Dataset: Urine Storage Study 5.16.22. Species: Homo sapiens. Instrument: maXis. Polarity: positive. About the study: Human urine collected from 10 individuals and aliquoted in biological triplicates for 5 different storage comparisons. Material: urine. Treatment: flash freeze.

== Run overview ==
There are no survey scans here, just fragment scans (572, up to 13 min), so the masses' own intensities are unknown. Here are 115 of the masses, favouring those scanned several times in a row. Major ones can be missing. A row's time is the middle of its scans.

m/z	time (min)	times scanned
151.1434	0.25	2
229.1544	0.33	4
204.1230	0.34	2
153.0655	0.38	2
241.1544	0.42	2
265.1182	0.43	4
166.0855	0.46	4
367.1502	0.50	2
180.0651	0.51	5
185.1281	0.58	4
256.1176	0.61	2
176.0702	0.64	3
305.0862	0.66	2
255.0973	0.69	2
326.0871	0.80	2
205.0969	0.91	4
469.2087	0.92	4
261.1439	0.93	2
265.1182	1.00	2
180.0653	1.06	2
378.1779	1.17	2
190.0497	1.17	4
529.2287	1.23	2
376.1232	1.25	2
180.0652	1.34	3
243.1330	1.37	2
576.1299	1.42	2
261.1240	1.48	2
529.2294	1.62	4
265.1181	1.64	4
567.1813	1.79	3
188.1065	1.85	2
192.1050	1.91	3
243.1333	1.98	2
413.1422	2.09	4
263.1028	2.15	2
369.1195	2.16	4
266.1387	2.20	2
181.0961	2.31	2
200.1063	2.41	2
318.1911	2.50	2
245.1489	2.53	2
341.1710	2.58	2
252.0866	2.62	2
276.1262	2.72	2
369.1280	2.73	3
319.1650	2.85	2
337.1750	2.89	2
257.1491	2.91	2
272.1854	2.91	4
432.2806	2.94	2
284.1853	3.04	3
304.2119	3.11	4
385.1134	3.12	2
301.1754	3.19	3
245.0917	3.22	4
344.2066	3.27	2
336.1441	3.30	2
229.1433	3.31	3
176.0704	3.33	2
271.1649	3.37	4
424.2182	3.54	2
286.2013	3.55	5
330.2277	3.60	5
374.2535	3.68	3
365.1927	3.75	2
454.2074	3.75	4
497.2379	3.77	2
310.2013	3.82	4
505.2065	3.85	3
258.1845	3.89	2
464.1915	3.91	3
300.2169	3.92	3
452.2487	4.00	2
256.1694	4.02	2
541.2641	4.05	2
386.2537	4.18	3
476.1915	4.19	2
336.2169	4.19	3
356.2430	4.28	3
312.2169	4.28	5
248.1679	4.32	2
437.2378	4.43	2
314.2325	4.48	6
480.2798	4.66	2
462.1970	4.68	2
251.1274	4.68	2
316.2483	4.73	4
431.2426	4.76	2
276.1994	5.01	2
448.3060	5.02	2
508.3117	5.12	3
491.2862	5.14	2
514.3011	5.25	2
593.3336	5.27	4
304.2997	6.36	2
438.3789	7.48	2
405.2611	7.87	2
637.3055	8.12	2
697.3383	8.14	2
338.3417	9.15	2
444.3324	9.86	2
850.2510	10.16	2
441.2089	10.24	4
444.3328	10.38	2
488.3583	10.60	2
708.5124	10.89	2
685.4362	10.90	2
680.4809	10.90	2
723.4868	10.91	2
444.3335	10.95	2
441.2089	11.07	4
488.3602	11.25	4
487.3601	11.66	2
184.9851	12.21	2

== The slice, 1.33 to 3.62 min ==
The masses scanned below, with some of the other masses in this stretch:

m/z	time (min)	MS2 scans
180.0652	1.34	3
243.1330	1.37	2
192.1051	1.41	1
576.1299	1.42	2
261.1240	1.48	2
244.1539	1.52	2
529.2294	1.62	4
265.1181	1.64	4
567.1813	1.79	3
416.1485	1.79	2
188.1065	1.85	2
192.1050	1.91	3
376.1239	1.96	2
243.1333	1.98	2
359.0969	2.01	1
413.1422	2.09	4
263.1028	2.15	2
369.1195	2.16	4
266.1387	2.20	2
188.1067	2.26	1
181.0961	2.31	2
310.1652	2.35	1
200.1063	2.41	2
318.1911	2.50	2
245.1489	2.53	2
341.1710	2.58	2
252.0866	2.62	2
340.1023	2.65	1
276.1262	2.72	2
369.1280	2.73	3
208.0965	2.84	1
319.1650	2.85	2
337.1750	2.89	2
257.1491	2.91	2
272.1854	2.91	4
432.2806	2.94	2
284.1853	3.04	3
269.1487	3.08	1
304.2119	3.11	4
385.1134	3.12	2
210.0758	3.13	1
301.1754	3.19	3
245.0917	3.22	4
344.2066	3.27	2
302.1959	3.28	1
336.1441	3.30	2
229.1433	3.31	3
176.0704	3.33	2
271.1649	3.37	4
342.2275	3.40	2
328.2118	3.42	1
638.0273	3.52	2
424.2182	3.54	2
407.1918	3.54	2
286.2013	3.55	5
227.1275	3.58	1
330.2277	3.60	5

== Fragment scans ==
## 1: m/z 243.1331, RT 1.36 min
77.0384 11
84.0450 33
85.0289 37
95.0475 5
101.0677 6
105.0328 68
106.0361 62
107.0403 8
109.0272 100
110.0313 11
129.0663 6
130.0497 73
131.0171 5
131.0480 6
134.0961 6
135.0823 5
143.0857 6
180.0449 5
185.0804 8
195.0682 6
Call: Low-mass fragments fit 134.0961 C9H12N+, 130.0497 C5H8NO3+, 77.0384 C6H5+.

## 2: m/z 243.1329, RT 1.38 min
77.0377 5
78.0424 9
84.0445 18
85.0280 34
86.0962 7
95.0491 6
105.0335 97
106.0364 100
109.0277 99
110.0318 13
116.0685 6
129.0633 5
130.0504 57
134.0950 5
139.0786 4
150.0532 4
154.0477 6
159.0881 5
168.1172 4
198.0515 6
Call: Best ion formula, uncertain: C11H19N2O4+. Confidence 0.66.
Peak formulas, by exact mass:
- 130.0504 = C5H8NO3+
- 109.0277 = C6H5O2+
- 105.0335 = C7H5O+
- 95.0491 = C6H7O+
- 86.0962 = C5H12N+
- 85.0280 = C4H5O2+
- 84.0445 = C4H6NO+
- 77.0377 = C6H5+

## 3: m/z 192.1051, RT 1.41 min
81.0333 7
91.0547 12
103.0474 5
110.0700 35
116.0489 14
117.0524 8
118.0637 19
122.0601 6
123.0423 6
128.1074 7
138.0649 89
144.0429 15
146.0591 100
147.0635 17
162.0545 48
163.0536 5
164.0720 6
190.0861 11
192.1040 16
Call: Unassigned.

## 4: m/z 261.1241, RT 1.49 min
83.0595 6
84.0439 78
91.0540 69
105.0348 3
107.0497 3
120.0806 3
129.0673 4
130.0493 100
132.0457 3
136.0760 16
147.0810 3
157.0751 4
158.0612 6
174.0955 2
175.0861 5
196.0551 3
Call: Formula candidates: C14H17N2O3+, score 0.79. Assuming C14H17N2O3+: assigned ions: 175.0861 C10H11N2O+, 157.0751 C10H9N2+, 136.0760 C8H10NO+, 130.0493 C5H8NO3+, 91.0540 C7H7+, 84.0439 C4H6NO+, 83.0595 C4H7N2+.

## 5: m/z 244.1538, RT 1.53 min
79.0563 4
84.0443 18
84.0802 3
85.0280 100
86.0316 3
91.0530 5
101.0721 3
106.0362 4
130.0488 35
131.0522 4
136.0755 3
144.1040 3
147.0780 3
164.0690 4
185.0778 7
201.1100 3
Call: Ion formula C12H22NO4+; adduct and structure open. Confidence 0.97. Class: Fatty Acyls. A better scan would help confirm this.
Peak formulas, by exact mass:
- 130.0488 = C5H8NO3+
- 91.0530 = C7H7+
- 85.0280 = C4H5O2+
- 84.0443 = C4H6NO+

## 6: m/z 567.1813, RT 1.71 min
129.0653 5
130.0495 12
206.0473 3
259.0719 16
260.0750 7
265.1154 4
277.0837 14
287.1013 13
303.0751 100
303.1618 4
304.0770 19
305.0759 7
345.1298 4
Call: Formula candidates: C18H36N2O16P+, score 0.17. Low-mass fragments fit 130.0495 C5H8NO3+.

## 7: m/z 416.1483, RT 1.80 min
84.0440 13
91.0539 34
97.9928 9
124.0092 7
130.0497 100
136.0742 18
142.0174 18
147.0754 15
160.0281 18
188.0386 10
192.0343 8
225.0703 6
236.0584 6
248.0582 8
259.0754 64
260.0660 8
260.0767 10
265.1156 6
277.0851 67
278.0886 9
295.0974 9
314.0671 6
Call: Low-mass fragments fit 147.0754 C5H11N2O3+, 130.0497 C5H8NO3+, 91.0539 C7H7+, 84.0440 C4H6NO+.

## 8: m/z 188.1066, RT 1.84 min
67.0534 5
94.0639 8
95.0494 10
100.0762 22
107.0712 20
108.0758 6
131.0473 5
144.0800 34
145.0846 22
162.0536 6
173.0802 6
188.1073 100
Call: Ion formula C12H14NO+; adduct and structure open. Confidence 0.93. Class: Pyridines and derivatives. A better scan would help confirm this.
Peak formulas, by exact mass:
- 188.1073 = C12H14NO+ precursor
- 144.0800 = C10H10N+ (C2H4O lost)
- 100.0762 = C5H10NO+ (C7H4 lost)
- 95.0494 = C6H7O+ (C6H7N lost)
- 94.0639 = C6H8N+ (C6H6O lost)
- 67.0534 = C5H7+

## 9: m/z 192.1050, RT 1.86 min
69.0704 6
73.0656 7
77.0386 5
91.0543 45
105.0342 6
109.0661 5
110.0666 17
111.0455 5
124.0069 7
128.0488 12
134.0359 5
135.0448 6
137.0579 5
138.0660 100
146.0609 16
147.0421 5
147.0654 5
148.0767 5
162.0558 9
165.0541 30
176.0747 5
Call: Best ion formula, uncertain: C8H18NO2S+. The call may need more than this one scan. Much of the strong signal is not assigned to this ion.

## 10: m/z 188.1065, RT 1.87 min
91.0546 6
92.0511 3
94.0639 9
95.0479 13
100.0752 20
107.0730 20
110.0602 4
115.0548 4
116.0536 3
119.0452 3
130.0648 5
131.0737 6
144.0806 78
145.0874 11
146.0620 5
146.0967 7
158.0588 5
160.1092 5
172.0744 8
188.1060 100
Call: Ion formula C12H14NO+; adduct and structure open. Confidence 0.95.
Peak formulas, by exact mass:
- 188.1060 = C12H14NO+ precursor
- 172.0744 = C11H10NO+ (CH4 lost)
- 158.0588 = C10H8NO+ (C2H6 lost)
- 146.0967 = C10H12N+ (C2H2O lost)
- 145.0874 = C10H11N+•
- 144.0806 = C10H10N+ (C2H4O lost)
- 130.0648 = C9H8N+ (C3H6O lost)
- 115.0548 = C9H7+ (C3H7NO lost)
- 110.0602 = C6H8NO+ (C6H6 lost)
- 107.0730 = C7H9N+•
- 100.0752 = C5H10NO+ (C7H4 lost)
- 95.0479 = C6H7O+ (C6H7N lost)
- 94.0639 = C6H8N+ (C6H6O lost)
- 91.0546 = C7H7+ (C5H7NO lost)

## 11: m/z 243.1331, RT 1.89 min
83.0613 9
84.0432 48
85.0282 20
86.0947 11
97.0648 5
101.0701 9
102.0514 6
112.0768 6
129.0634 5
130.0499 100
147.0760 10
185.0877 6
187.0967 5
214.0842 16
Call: Low-mass fragments fit 147.0760 C5H11N2O3+, 130.0499 C5H8NO3+, 101.0701 C4H9N2O+, 97.0648 C6H9O+, 85.0282 C4H5O2+.

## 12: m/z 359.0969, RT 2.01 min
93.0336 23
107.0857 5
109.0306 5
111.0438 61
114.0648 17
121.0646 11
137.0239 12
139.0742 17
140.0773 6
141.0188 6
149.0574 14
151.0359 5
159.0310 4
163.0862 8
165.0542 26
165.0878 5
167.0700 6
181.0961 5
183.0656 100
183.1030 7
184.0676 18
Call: Ion formula C15H19O10+; adduct and structure open. This ion alone may not settle the call.

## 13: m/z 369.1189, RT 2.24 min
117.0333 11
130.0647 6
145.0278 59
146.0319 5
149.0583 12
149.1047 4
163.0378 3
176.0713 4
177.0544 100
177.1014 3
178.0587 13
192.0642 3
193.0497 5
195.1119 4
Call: [M+H]+ of C17H20O9: 3-O-Feruloylquinic acid, COc1cc(C=CC(=O)OC2CC(O)(C(=O)O)CC(O)C2O)ccc1O, or an isomer much like it. Confidence 0.94. Class: Organooxygen compounds.
Peak formulas, by exact mass:
- 193.0497 = C10H9O4+
- 177.0544 = C10H9O3+
- 149.0583 = C9H9O2+
- 145.0278 = C9H5O2+
- 117.0333 = C8H5O+
Candidates for C17H20O9 [M+H]+, with the chance of each:
- 3-O-Feruloylquinic acid, COc1cc(C=CC(=O)OC2CC(O)(C(=O)O)CC(O)C2O)ccc1O, p=0.34
- COc1ccc(C=CC(=O)OC2CC(O)(C(=O)O)CC(O)C2O)cc1O, p=0.08
- 4-Feruloylquinic acid, COc1cc(C=CC(=O)OC2C(O)CC(O)(C(=O)O)CC2O)ccc1O, p=0.04
- other, p=0.54

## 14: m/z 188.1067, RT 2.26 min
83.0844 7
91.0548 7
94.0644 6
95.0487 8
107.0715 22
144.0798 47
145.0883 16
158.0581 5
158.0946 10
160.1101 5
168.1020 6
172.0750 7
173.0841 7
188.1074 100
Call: Best ion formula, uncertain: C12H14NO+. The call may need more than this one scan. Confidence 0.80.
Peak formulas, by exact mass:
- 188.1074 = C12H14NO+ precursor
- 172.0750 = C11H10NO+ (CH4 lost)
- 145.0883 = C10H11N+•
- 144.0798 = C10H10N+ (C2H4O lost)
- 95.0487 = C6H7O+ (C6H7N lost)
- 94.0644 = C6H8N+ (C6H6O lost)
- 91.0548 = C7H7+ (C5H7NO lost)
- 83.0844 = C6H11+

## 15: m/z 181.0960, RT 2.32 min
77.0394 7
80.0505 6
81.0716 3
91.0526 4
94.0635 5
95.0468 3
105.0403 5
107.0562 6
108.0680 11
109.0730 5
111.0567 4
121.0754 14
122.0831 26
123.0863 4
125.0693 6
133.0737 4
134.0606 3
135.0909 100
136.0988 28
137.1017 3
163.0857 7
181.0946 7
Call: Ion formula C9H13N2O2+; adduct and structure open. Confidence 0.99.
Peak formulas, by exact mass:
- 181.0946 = C9H13N2O2+ precursor
- 163.0857 = C9H11N2O+ (H2O lost)
- 136.0988 = C8H12N2+•
- 135.0909 = C8H11N2+ (CH2O2 lost)
- 122.0831 = C7H10N2+•
- 121.0754 = C7H9N2+ (C2H4O2 lost)
- 108.0680 = C6H8N2+•

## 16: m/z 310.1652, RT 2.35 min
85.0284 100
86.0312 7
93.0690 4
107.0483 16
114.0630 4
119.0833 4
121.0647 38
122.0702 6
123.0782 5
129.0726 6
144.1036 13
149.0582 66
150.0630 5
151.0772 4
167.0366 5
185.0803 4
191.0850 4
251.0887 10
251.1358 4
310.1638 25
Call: Best ion formula, uncertain: C16H24NO5+. A better scan would help confirm this. Confidence 0.71.
Peak formulas, by exact mass:
- 310.1638 = C16H24NO5+ precursor
- 121.0647 = C8H9O+
- 107.0483 = C7H7O+
- 93.0690 = C7H9+
- 85.0284 = C4H5O2+

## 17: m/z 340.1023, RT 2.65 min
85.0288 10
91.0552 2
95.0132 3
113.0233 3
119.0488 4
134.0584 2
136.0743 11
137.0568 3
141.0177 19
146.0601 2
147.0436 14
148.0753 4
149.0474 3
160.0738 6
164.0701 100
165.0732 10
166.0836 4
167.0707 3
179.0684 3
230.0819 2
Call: Likely formula C15H17NO8 ([M+H]+, ion C15H18NO8+). Confidence 0.91. Class: Organooxygen compounds.
Peak formulas, by exact mass:
- 164.0701 = C9H10NO2+
- 147.0436 = C9H7O2+
- 141.0177 = C6H5O4+
- 136.0743 = C8H10NO+
- 85.0288 = C4H5O2+
Candidates for C15H17NO8 [M+H]+, with the chance of each:
- O=C1CCc2cc(OC3OC(C(=O)O)C(O)C(O)C3O)ccc2N1, p=0.28
- C=CC(=O)Nc1ccc(OC2OC(C(=O)O)C(O)C(O)C2O)cc1, p=0.04
- 5-Hydroxy-6-methoxyindole glucuronide, COc1cc2[nH]ccc2cc1OC1OC(C(=O)O)C(O)C(O)C1O, p=0.04
- other, p=0.64

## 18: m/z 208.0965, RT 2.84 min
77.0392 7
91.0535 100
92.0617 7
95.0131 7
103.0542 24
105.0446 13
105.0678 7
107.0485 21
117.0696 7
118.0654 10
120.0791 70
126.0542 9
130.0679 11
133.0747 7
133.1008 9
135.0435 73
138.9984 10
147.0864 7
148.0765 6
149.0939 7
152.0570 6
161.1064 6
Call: Likely formula C11H13NO3 ([M+H]+, ion C11H14NO3+). Confidence 0.91.
Peak formulas, by exact mass:
- 135.0435 = C8H7O2+ (C3H7NO lost)
- 133.1008 = C10H13+ (CHNO3 lost)
- 126.0542 = C6H8NO2+ (C5H6O lost)
- 118.0654 = C8H8N+ (C3H6O3 lost)
- 117.0696 = C9H9+ (C2H5NO3 lost)
- 107.0485 = C7H7O+
- 103.0542 = C8H7+
- 95.0131 = C5H3O2+
- 91.0535 = C7H7+
- 77.0392 = C6H5+
Candidates for C11H13NO3 [M+H]+, with the chance of each:
- Toloxatone, Cc1cccc(N2CC(CO)OC2=O)c1, p=0.26
- other, p=0.74

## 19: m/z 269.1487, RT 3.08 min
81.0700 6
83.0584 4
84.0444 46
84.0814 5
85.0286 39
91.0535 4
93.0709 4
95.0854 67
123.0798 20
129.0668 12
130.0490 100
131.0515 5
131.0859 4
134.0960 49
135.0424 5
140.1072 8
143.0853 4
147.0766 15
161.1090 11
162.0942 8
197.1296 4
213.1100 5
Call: Likely formula C13H20N2O4 ([M+H]+, ion C13H21N2O4+). Confidence 0.75.
Peak formulas, by exact mass:
- 147.0766 = C5H11N2O3+
- 143.0853 = C11H11+
- 140.1072 = C8H14NO+
- 134.0960 = C9H12N+
- 131.0859 = C10H11+
- 130.0490 = C5H8NO3+
- 123.0798 = C8H11O+
- 95.0854 = C7H11+
- 91.0535 = C7H7+
- 85.0286 = C4H5O2+
- 84.0814 = C5H10N+
- 84.0444 = C4H6NO+
- 81.0700 = C6H9+

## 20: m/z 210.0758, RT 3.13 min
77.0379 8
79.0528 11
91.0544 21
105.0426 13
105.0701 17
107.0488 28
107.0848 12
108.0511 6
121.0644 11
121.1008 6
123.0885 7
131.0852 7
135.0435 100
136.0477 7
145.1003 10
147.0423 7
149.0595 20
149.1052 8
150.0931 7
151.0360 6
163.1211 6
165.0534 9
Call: Likely formula C10H11NO4 ([M+H]+, ion C10H12NO4+). Confidence 0.77.
Peak formulas, by exact mass:
- 165.0534 = C9H9O3+ (CH3NO lost)
- 149.0595 = C9H9O2+ (CH3NO2 lost)
- 135.0435 = C8H7O2+ (C2H5NO2 lost)
- 121.0644 = C8H9O+ (C2H3NO3 lost)
- 107.0848 = C8H11+
- 107.0488 = C7H7O+
- 105.0701 = C8H9+
- 91.0544 = C7H7+
- 77.0379 = C6H5+

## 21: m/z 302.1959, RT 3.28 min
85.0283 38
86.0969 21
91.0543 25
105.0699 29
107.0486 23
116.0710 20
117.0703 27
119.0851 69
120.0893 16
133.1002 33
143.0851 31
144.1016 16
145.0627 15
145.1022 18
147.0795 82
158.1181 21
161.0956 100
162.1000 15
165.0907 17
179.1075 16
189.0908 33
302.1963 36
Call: Ion formula C15H28NO5+; adduct and structure open. Confidence 0.99.
Peak formulas, by exact mass:
- 302.1963 = C15H28NO5+ precursor
- 189.0908 = C12H13O2+
- 165.0907 = C10H13O2+
- 161.0956 = C11H13O+
- 147.0795 = C10H11O+
- 144.1016 = C7H14NO2+
- 143.0851 = C11H11+
- 133.1002 = C10H13+
- 119.0851 = C9H11+
- 117.0703 = C9H9+
- 116.0710 = C5H10NO2+
- 107.0486 = C7H7O+
- 105.0699 = C8H9+
- 91.0543 = C7H7+
- 86.0969 = C5H12N+
- 85.0283 = C4H5O2+

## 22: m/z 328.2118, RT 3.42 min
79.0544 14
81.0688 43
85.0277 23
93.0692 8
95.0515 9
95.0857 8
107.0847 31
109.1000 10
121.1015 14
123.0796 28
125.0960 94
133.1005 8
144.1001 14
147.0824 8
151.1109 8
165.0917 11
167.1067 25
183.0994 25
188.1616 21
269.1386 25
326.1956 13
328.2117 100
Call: Ion formula C17H30NO5+; adduct and structure open. Confidence 0.99.
Peak formulas, by exact mass:
- 328.2117 = C17H30NO5+ precursor
- 269.1386 = C14H21O5+ (C3H9N lost)
- 167.1067 = C10H15O2+
- 151.1109 = C10H15O+
- 133.1005 = C10H13+
- 125.0960 = C8H13O+
- 123.0796 = C8H11O+
- 121.1015 = C9H13+
- 109.1000 = C8H13+
- 107.0847 = C8H11+
- 95.0857 = C7H11+
- 93.0692 = C7H9+
- 85.0277 = C4H5O2+
- 81.0688 = C6H9+
- 79.0544 = C6H7+

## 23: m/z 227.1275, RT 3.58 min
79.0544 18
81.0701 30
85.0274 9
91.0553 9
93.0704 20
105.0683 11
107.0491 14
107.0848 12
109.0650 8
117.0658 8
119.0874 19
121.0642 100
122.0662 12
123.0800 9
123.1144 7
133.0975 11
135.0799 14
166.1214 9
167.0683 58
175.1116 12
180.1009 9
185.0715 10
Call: Ion formula C12H19O4+; adduct and structure open. Possibly formed in the source. Confidence 1.00.
Peak formulas, by exact mass:
- 135.0799 = C9H11O+ (C3H8O3 lost)
- 123.0800 = C8H11O+
- 121.0642 = C8H9O+
- 109.0650 = C7H9O+
- 107.0848 = C8H11+
- 107.0491 = C7H7O+
- 93.0704 = C7H9+
- 85.0274 = C4H5O2+
- 81.0701 = C6H9+
- 79.0544 = C6H7+

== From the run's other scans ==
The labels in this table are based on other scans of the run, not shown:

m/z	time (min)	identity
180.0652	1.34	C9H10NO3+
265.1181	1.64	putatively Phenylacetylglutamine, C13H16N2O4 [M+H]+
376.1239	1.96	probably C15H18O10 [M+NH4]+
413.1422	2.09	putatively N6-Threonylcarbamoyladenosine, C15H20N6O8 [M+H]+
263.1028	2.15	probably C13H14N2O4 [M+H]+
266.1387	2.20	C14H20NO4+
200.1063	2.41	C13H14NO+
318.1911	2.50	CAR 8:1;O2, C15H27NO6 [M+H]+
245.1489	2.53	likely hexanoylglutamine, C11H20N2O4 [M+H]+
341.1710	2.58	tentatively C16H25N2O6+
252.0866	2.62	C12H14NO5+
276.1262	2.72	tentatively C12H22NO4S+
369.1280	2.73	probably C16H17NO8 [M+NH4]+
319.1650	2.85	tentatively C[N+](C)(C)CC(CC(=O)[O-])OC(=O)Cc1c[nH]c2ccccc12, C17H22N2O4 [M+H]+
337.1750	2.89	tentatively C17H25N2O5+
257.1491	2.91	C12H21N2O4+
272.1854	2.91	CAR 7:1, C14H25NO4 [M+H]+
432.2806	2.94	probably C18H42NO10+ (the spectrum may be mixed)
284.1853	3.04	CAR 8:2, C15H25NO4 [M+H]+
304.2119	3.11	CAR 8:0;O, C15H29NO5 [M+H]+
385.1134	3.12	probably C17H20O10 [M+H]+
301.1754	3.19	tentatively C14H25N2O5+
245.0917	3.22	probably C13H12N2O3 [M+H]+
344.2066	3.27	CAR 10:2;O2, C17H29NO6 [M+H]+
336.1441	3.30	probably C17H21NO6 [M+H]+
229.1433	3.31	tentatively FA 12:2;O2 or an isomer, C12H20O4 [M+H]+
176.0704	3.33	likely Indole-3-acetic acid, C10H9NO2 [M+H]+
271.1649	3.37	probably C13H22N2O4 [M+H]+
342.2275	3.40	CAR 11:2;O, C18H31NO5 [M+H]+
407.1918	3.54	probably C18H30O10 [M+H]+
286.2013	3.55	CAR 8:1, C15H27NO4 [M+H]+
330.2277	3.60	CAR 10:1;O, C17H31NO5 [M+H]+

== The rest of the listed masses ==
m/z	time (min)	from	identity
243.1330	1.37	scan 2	tentatively C11H19N2O4+
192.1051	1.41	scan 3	unknown
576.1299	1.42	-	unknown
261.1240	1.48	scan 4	unknown
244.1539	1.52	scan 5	probably C12H22NO4+
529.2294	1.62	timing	probably [2M+H]+ of the molecule that gives 265.1181 (putatively Phenylacetylglutamine)
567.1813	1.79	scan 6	unknown
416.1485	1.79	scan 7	unknown
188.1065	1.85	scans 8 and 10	probably C12H14NO+
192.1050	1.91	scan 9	tentatively C8H18NO2S+ (the spectrum may be mixed)
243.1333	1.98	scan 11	unknown
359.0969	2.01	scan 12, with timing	probably [M+H]+ of the molecule that gives 376.1239 (C15H18O10)
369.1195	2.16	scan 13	3-O-Feruloylquinic acid or an isomer, C17H20O9 [M+H]+
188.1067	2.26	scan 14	tentatively C12H14NO+
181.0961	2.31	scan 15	C9H13N2O2+
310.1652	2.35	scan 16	tentatively C16H24NO5+
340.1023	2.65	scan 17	probably C15H17NO8 [M+H]+
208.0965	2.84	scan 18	probably C11H13NO3 [M+H]+
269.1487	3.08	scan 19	probably C13H20N2O4 [M+H]+
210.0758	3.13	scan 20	probably C10H11NO4 [M+H]+
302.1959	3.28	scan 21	C15H28NO5+
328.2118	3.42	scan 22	C17H30NO5+
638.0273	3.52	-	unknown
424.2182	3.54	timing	probably [M+NH4]+ of the molecule that gives 407.1918 (C18H30O10)
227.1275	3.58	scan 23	C12H19O4+

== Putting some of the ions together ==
- At 1.64 min, 2 masses probably come from one molecule, putatively Phenylacetylglutamine (C13H16N2O4): 265.1181 [M+H]+ and 529.2294 [2M+H]+.
- At 1.96 min, 2 masses probably come from one molecule, C15H18O10: 376.1239 [M+NH4]+ and 359.0969 [M+H]+.
- At 3.54 min, 2 masses probably come from one molecule, C18H30O10: 407.1918 [M+H]+ and 424.2182 [M+NH4]+.